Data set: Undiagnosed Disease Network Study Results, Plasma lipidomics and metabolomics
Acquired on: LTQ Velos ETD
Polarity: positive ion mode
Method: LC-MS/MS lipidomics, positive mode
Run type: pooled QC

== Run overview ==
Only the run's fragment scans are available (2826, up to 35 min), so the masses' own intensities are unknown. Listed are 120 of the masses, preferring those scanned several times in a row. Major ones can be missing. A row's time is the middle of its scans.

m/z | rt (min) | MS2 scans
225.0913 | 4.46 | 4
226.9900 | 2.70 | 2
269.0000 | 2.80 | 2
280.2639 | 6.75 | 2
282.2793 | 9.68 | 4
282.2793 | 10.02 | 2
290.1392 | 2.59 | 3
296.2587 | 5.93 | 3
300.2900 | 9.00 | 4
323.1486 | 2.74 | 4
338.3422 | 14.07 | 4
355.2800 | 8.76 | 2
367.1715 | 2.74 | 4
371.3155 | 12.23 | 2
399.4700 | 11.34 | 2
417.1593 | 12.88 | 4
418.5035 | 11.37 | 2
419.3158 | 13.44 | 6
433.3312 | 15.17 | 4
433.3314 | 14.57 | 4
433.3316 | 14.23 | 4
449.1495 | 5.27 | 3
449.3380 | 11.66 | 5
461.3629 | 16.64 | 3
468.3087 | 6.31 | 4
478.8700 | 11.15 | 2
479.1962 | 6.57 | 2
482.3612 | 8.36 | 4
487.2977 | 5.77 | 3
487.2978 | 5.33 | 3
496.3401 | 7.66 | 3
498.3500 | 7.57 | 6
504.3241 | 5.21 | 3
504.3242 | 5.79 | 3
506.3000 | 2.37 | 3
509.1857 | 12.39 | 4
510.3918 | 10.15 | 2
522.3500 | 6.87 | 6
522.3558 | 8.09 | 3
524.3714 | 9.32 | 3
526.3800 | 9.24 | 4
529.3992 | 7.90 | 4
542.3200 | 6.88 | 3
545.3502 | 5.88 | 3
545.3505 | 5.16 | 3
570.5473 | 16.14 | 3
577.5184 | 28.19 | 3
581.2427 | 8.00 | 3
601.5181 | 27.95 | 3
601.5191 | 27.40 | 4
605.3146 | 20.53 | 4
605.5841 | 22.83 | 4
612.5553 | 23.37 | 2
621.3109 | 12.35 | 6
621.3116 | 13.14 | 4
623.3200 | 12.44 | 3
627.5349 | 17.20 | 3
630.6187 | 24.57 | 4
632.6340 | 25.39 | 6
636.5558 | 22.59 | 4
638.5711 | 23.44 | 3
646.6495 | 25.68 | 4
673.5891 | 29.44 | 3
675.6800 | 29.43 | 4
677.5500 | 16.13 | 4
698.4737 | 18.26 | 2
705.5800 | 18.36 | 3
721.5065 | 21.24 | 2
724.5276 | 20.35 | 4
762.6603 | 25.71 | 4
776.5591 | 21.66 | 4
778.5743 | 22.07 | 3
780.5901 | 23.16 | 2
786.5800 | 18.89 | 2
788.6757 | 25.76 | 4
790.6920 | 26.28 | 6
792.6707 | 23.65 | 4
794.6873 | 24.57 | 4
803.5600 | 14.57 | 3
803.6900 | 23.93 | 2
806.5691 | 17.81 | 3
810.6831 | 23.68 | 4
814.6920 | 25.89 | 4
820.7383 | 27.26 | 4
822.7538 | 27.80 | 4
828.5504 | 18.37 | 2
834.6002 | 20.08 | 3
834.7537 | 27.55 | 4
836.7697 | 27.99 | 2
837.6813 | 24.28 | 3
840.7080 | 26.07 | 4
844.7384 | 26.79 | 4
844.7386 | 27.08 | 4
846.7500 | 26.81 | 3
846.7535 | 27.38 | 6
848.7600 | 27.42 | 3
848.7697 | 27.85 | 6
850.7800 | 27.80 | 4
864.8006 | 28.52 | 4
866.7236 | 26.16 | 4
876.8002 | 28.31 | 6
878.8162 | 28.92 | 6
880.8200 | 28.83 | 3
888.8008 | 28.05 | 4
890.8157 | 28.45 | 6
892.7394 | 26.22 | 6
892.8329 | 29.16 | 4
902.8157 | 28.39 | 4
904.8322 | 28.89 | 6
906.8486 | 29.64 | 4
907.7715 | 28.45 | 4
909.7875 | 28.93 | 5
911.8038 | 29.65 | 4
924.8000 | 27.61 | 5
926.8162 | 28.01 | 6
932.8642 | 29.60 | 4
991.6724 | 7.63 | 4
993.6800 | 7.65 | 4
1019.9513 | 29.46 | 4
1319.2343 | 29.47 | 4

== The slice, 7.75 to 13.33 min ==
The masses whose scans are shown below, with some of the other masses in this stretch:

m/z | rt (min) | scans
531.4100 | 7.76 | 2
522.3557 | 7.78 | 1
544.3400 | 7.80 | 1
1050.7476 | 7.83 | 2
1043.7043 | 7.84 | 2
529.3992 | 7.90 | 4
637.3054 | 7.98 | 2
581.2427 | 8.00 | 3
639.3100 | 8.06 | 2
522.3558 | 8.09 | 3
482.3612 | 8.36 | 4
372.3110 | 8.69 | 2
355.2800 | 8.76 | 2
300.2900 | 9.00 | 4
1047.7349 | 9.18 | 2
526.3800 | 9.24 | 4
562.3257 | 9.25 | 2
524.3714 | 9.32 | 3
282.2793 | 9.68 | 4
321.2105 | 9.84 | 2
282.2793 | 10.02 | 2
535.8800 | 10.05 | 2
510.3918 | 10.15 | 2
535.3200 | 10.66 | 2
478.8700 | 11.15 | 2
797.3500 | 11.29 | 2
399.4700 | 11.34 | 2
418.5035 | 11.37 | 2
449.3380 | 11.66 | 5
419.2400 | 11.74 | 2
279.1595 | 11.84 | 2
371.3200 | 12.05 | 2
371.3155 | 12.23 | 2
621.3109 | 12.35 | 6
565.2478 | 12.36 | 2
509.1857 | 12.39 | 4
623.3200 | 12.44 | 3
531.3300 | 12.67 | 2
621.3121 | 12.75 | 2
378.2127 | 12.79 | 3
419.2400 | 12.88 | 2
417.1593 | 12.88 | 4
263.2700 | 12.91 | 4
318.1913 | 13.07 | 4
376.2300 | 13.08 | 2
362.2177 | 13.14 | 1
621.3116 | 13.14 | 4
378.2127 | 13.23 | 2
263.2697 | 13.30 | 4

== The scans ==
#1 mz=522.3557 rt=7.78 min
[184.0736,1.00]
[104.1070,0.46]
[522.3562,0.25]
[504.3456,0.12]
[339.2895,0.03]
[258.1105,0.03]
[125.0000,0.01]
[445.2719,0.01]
LPC 18:1, C26H52NO7P, [M+H]+; lysophosphatidylcholine by its class-specific fragments. Double-bond position and branching are not determined.
Assigned peaks:
- 104.1070: C5H14NO+
- 184.0736: C5H15NO4P+
- 504.3456: C26H51NO6P+
- 522.3562: C26H53NO7P+ precursor

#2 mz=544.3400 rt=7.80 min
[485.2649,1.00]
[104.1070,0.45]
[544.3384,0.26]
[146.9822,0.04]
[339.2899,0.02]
Probably LPC 18:1, C26H52NO7P, as [M+Na]+. This ion alone may not settle the call.
Assigned peaks:
- 104.1070: C5H14NO+
- 485.2649: C23H43NaO7P+
- 544.3384: C26H52NNaO7P+ precursor

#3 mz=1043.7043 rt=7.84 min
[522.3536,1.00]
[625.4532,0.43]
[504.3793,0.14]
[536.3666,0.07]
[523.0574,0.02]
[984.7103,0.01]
Elutes with scan 1, and the two masses fit one molecule, C26H52NO7P, as [M+H]+ there and [2M+H]+ here. That would make the ion C52H105N2O14P2+.

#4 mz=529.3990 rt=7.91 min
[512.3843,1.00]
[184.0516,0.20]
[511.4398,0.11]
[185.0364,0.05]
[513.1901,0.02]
Ion formula probably C32H53N2O4+. A better scan would help confirm this. Some main peaks are unassigned, so the spectrum may be mixed.

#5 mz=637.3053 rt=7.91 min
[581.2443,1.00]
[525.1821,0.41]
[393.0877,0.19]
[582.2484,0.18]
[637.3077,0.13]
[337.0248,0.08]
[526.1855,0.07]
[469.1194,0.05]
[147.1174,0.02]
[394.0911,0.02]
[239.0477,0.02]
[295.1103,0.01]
Ion formula probably C33H51O8P2+.
Structure candidates for C33H50O8P2 [M+H]+, most likely first:
- CC(C)(C)c1ccc(OP2(=O)OCC3(CO2)COP(=O)(Oc2ccc(C(C)(C)C)cc2C(C)(C)C)OC3)c(C(C)(C)C)c1: 0.47
- other: 0.53
Assigned peaks:
- 393.0877: C15H23O8P2+
- 469.1194: C21H27O8P2+
- 525.1821: C25H35O8P2+
- 581.2443: C29H43O8P2+
- 637.3077: C33H51O8P2+ precursor

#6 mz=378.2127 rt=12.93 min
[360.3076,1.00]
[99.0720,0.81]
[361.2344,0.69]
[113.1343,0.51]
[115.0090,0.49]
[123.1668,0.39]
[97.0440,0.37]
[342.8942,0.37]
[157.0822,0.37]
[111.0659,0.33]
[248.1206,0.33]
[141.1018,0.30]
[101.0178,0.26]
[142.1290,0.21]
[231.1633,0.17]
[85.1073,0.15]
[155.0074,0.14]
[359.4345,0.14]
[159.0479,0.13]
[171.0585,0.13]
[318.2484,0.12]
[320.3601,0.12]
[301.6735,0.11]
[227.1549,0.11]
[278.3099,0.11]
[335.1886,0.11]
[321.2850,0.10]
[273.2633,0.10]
The ion is C17H32NO8+. A better scan would help confirm this. Some main peaks are unassigned, so the spectrum may be mixed.

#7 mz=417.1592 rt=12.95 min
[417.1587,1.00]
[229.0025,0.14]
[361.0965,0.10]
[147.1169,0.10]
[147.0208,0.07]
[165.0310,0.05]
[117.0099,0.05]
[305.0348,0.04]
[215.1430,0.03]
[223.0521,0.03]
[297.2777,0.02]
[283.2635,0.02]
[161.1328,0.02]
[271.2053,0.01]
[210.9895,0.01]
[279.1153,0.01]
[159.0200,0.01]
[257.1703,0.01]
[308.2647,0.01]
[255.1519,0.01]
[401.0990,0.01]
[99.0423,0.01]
Ion C19H31O6P2+, likely [M+H]+ of C19H30O6P2; structure open.
Structure candidates for C19H30O6P2 [M+H]+, most likely first:
- CC(C)(C)c1ccc(OP2OCC3(COP(O)OC3)CO2)c(C(C)(C)C)c1: 0.55
- other: 0.45
Assigned peaks:
- 147.0208: C5H8O3P+
- 147.1169: C11H15+
- 159.0200: C6H8O3P+
- 161.1328: C12H17+
- 215.1430: C15H19O+
- 223.0521: C11H12O3P+
- 229.0025: C5H11O6P2+
- 279.1153: C15H20O3P+
- 305.0348: C11H15O6P2+
- 361.0965: C15H23O6P2+
- 417.1587: C19H31O6P2+ precursor

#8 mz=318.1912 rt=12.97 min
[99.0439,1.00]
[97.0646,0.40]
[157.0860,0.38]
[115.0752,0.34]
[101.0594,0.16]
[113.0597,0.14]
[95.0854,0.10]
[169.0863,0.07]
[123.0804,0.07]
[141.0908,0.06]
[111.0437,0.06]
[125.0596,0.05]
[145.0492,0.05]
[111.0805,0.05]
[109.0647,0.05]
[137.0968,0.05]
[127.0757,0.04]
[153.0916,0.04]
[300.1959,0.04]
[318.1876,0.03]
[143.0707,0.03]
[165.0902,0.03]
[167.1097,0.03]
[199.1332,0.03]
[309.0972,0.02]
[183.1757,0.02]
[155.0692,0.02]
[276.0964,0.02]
Ion C15H28NO6+, likely [M+NH4]+ of C15H24O6; structure open.
Structure candidates for C15H24O6 [M+NH4]+, most likely first:
- CC=COC1C(C2COC(C)(C)O2)OC2OC(C)(C)OC21: 0.11
- other: 0.89
Assigned peaks:
- 95.0854: C7H11+
- 97.0646: C6H9O+
- 99.0439: C5H7O2+
- 101.0594: C5H9O2+
- 109.0647: C7H9O+
- 111.0437: C6H7O2+
- 111.0805: C7H11O+
- 113.0597: C6H9O2+
- 115.0752: C6H11O2+
- 123.0804: C8H11O+
- 125.0596: C7H9O2+
- 127.0757: C7H11O2+
- 137.0968: C9H13O+
- 141.0908: C8H13O2+
- 145.0492: C6H9O4+
- 157.0860: C8H13O3+
- 169.0863: C9H13O3+
- 318.1876: C15H28NO6+ precursor

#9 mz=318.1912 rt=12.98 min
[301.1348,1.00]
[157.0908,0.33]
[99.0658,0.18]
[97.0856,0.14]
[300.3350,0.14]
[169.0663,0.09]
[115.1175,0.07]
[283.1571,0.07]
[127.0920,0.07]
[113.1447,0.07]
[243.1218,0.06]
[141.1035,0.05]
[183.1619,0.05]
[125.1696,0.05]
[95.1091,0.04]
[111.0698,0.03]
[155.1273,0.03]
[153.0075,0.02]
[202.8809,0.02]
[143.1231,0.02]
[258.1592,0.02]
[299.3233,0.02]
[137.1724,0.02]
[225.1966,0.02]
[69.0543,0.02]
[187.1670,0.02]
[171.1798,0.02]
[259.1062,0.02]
The ion is C15H28NO6+. A better scan would help confirm this. Some main peaks are unassigned, so the spectrum may be mixed.

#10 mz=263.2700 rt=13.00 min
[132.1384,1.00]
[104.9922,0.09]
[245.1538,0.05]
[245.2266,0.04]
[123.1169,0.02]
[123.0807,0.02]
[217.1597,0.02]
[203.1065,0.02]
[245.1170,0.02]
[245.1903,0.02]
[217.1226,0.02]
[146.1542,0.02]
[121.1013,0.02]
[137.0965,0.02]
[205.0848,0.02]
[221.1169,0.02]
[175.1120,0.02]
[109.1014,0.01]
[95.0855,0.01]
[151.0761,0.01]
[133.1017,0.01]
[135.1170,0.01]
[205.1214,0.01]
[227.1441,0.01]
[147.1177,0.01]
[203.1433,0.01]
Ion formula probably C14H35N2O2+.
Assigned peaks:
- 132.1384: C7H18NO+

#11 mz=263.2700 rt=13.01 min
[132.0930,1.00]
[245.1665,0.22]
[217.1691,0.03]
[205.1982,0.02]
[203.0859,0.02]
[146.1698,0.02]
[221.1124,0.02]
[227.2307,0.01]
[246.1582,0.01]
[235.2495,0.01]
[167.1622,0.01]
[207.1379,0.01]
Ion formula probably C14H35N2O2+. A better scan would help confirm this.

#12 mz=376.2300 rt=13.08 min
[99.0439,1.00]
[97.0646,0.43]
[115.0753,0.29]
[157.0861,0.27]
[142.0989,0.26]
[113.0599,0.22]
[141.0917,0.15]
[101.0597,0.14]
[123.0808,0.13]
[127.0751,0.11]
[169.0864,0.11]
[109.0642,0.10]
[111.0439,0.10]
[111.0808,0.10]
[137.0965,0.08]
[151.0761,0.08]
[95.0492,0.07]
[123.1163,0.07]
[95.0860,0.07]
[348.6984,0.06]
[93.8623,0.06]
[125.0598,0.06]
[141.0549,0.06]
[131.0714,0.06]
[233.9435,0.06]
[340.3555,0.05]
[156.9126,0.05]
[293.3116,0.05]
Tentative formulas, best first: C16H35NNaO7+, score 0.68; C22H34NO2S+, score 0.31. The first would be C16H35NO7 as [M+Na]+. If C16H35NNaO7+: fragment formulas: 169.0864 C9H13O3+, 157.0861 C8H13O3+, 151.0761 C9H11O2+, 141.0917 C8H13O2+, 141.0549 C7H9O3+, 137.0965 C9H13O+, 127.0751 C7H11O2+, 125.0598 C7H9O2+, 123.1163 C9H15+, 123.0808 C8H11O+, 115.0753 C6H11O2+, 113.0599 C6H9O2+, 111.0808 C7H11O+, 111.0439 C6H7O2+, 109.0642 C7H9O+, 101.0597 C5H9O2+, 99.0439 C5H7O2+, 97.0646 C6H9O+, 95.0860 C7H11+, 95.0492 C6H7O+.

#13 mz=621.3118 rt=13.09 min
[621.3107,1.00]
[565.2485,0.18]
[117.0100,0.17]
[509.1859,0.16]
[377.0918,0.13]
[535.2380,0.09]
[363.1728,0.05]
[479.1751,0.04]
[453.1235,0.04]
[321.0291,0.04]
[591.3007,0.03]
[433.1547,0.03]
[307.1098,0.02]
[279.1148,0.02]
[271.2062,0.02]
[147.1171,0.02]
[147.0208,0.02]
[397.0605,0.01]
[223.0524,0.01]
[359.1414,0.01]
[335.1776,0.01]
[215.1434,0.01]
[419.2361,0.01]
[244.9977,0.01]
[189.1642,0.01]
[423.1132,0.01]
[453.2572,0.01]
Ion C33H51O7P2+, likely [M+H]+ of C33H50O7P2; structure open. A better scan would help confirm this.
Structure candidates for C33H50O7P2 [M+H]+, most likely first:
- CC(C)(C)c1ccc(OP2OCC3(CO2)COP(=O)(Oc2ccc(C(C)(C)C)cc2C(C)(C)C)OC3)c(C(C)(C)C)c1: 0.26
- CC(C)(C)c1ccc(OP2(=O)OCC3(CO2)COP(=O)(c2ccc(C(C)(C)C)cc2C(C)(C)C)OC3)c(C(C)(C)C)c1 (in silico): 0.03
- other: 0.71
Assigned peaks:
- 147.0208: C5H8O3P+
- 147.1171: C11H15+
- 215.1434: C15H19O+
- 223.0524: C11H12O3P+
- 271.2062: C19H27O+
- 279.1148: C15H20O3P+
- 307.1098: C16H20O4P+
- 321.0291: C11H15O7P2+
- 335.1776: C19H28O3P+
- 359.1414: C20H24O4P+
- 363.1728: C20H28O4P+
- 377.0918: C15H23O7P2+
- 397.0605: C17H19O7P2+
- 433.1547: C19H31O7P2+
- 453.1235: C21H27O7P2+
- 479.1751: C24H33O6P2+
- 509.1859: C25H35O7P2+
- 535.2380: C28H41O6P2+
- 565.2485: C29H43O7P2+
- 591.3007: C32H49O6P2+
- 621.3107: C33H51O7P2+ precursor

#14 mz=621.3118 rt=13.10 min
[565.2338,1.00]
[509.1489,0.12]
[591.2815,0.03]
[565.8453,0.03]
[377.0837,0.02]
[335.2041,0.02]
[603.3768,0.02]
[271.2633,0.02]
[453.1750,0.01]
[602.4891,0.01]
Ion formula probably C33H51O7P2+. A better scan would help confirm this.

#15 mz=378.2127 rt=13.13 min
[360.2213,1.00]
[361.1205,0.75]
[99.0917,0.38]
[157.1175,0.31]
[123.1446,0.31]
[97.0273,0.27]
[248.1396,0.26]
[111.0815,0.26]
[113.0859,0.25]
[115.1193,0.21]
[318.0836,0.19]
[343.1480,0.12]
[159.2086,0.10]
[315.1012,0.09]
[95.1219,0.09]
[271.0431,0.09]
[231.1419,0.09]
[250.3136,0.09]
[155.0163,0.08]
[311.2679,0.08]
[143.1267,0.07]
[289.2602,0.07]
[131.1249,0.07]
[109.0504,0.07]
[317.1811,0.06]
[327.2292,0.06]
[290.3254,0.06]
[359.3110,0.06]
Ion formula probably C17H32NO8+. A better scan would help confirm this.

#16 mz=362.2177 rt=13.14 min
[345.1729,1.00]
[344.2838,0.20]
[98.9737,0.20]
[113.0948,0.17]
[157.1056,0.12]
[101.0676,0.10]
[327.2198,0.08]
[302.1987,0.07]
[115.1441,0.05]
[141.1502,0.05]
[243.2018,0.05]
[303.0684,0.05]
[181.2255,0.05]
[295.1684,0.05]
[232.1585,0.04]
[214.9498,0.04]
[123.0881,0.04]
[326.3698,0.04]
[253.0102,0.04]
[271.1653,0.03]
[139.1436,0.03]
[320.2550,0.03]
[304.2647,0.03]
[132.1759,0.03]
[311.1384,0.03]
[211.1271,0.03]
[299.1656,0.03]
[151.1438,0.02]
The ion is C17H32NO7+. A better scan would help confirm this.

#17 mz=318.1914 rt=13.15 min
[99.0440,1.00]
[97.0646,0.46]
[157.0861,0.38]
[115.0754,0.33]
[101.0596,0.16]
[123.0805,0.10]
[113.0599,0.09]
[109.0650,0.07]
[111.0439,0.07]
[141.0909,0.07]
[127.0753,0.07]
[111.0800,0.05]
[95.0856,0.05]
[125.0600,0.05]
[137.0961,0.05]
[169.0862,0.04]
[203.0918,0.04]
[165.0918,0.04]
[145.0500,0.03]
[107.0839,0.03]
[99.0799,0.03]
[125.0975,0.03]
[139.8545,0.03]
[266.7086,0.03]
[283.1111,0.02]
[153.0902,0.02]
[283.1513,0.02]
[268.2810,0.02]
Ion C15H28NO6+, likely [M+NH4]+ of C15H24O6; structure open.
Structure candidates for C15H24O6 [M+NH4]+, most likely first:
- CC=COC1C(C2COC(C)(C)O2)OC2OC(C)(C)OC21: 0.11
- other: 0.89
Assigned peaks:
- 95.0856: C7H11+
- 97.0646: C6H9O+
- 99.0440: C5H7O2+
- 101.0596: C5H9O2+
- 109.0650: C7H9O+
- 111.0439: C6H7O2+
- 111.0800: C7H11O+
- 113.0599: C6H9O2+
- 115.0754: C6H11O2+
- 123.0805: C8H11O+
- 125.0600: C7H9O2+
- 127.0753: C7H11O2+
- 137.0961: C9H13O+
- 141.0909: C8H13O2+
- 157.0861: C8H13O3+
- 169.0862: C9H13O3+

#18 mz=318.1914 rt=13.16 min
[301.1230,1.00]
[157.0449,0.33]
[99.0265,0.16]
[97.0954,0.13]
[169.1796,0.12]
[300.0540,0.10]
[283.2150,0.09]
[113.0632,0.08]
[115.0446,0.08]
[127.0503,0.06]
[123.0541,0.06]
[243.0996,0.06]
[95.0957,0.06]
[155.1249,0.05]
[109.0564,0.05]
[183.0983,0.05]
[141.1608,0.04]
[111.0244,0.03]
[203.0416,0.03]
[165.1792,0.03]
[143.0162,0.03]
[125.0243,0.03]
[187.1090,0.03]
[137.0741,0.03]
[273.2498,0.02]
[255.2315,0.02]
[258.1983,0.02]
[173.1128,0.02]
The ion is C15H28NO6+. A better scan would help confirm this. Some main peaks are unassigned, so the spectrum may be mixed.

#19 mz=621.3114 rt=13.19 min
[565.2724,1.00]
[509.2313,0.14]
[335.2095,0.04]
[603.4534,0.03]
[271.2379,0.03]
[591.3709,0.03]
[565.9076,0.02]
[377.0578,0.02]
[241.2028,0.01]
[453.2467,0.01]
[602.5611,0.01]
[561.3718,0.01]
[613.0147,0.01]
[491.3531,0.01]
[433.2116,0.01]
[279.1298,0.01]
Ion formula probably C33H51O7P2+. A better scan would help confirm this. Some main peaks are unassigned, so the spectrum may be mixed.

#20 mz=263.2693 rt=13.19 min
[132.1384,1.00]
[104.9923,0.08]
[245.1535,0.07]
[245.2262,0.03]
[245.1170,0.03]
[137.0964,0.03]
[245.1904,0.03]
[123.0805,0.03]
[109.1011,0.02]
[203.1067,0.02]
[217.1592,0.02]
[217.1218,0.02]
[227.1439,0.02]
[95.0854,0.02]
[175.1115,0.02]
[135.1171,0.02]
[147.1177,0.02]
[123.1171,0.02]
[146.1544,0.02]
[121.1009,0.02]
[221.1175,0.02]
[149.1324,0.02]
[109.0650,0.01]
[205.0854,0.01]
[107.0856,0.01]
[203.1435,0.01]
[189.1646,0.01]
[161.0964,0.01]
Ion formula probably C14H35N2O2+.
Assigned peaks:
- 132.1384: C7H18NO+

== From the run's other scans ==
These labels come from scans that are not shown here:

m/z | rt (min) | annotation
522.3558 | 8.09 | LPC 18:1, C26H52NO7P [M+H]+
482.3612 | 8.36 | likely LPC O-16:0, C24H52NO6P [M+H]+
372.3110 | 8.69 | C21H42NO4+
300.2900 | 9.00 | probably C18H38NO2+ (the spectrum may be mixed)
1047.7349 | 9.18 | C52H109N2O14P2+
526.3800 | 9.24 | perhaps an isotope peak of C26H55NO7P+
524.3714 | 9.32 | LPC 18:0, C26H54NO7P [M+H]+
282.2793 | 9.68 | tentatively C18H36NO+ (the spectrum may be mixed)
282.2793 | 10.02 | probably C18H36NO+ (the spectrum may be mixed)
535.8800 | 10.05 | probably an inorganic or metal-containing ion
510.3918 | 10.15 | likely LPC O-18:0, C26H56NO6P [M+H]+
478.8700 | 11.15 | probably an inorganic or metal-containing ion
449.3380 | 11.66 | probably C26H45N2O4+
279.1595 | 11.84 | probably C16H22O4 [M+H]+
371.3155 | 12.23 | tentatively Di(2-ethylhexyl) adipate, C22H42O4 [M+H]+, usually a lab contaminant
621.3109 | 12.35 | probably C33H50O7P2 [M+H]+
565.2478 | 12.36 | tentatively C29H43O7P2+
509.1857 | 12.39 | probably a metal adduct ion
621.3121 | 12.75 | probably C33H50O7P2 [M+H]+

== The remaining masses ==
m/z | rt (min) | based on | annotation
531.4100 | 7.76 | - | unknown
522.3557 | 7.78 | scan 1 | LPC 18:1, C26H52NO7P [M+H]+
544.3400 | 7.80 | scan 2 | likely LPC 18:1, C26H52NO7P [M+Na]+
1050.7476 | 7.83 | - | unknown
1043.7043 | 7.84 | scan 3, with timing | probably [2M+H]+ of the molecule that gives 522.3557 (LPC 18:1)
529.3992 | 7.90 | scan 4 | tentatively C32H53N2O4+ (the spectrum may be mixed)
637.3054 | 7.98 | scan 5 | tentatively C33H51O8P2+
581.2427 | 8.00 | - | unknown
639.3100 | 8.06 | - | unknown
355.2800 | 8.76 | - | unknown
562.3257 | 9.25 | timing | probably [M+K]+ of the molecule that gives 524.3714 (LPC 18:0)
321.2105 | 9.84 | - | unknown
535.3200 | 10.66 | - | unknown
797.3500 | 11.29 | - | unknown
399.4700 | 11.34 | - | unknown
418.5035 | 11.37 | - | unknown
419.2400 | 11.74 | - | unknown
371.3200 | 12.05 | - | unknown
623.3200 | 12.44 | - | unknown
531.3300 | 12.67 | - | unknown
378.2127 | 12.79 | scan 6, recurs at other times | probably C17H32NO8+ (the spectrum may be mixed) (perhaps background, or a peak's tail)
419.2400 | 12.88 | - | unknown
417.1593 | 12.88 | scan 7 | probably C19H30O6P2 [M+H]+
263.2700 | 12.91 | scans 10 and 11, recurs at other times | tentatively C14H35N2O2+ (perhaps background, or a peak's tail)
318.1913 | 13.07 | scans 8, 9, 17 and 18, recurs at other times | probably C15H24O6 [M+NH4]+ (perhaps background, or a peak's tail)
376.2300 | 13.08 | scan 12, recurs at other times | unknown (perhaps background, or a peak's tail)
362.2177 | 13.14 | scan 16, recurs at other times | probably C17H32NO7+ (perhaps background, or a peak's tail)
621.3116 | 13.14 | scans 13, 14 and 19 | probably C33H50O7P2 [M+H]+
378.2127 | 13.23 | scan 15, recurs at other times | tentatively C17H32NO8+ (perhaps background, or a peak's tail)
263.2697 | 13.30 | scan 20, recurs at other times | tentatively C14H35N2O2+ (perhaps background, or a peak's tail)

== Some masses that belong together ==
- At 7.78 min, 2 masses probably come from one molecule, LPC 18:1 (C26H52NO7P): 522.3557 [M+H]+ and 1043.7043 [2M+H]+.
- At 9.32 min, 2 masses probably come from one molecule, LPC 18:0 (C26H54NO7P): 524.3714 [M+H]+ and 562.3257 [M+K]+.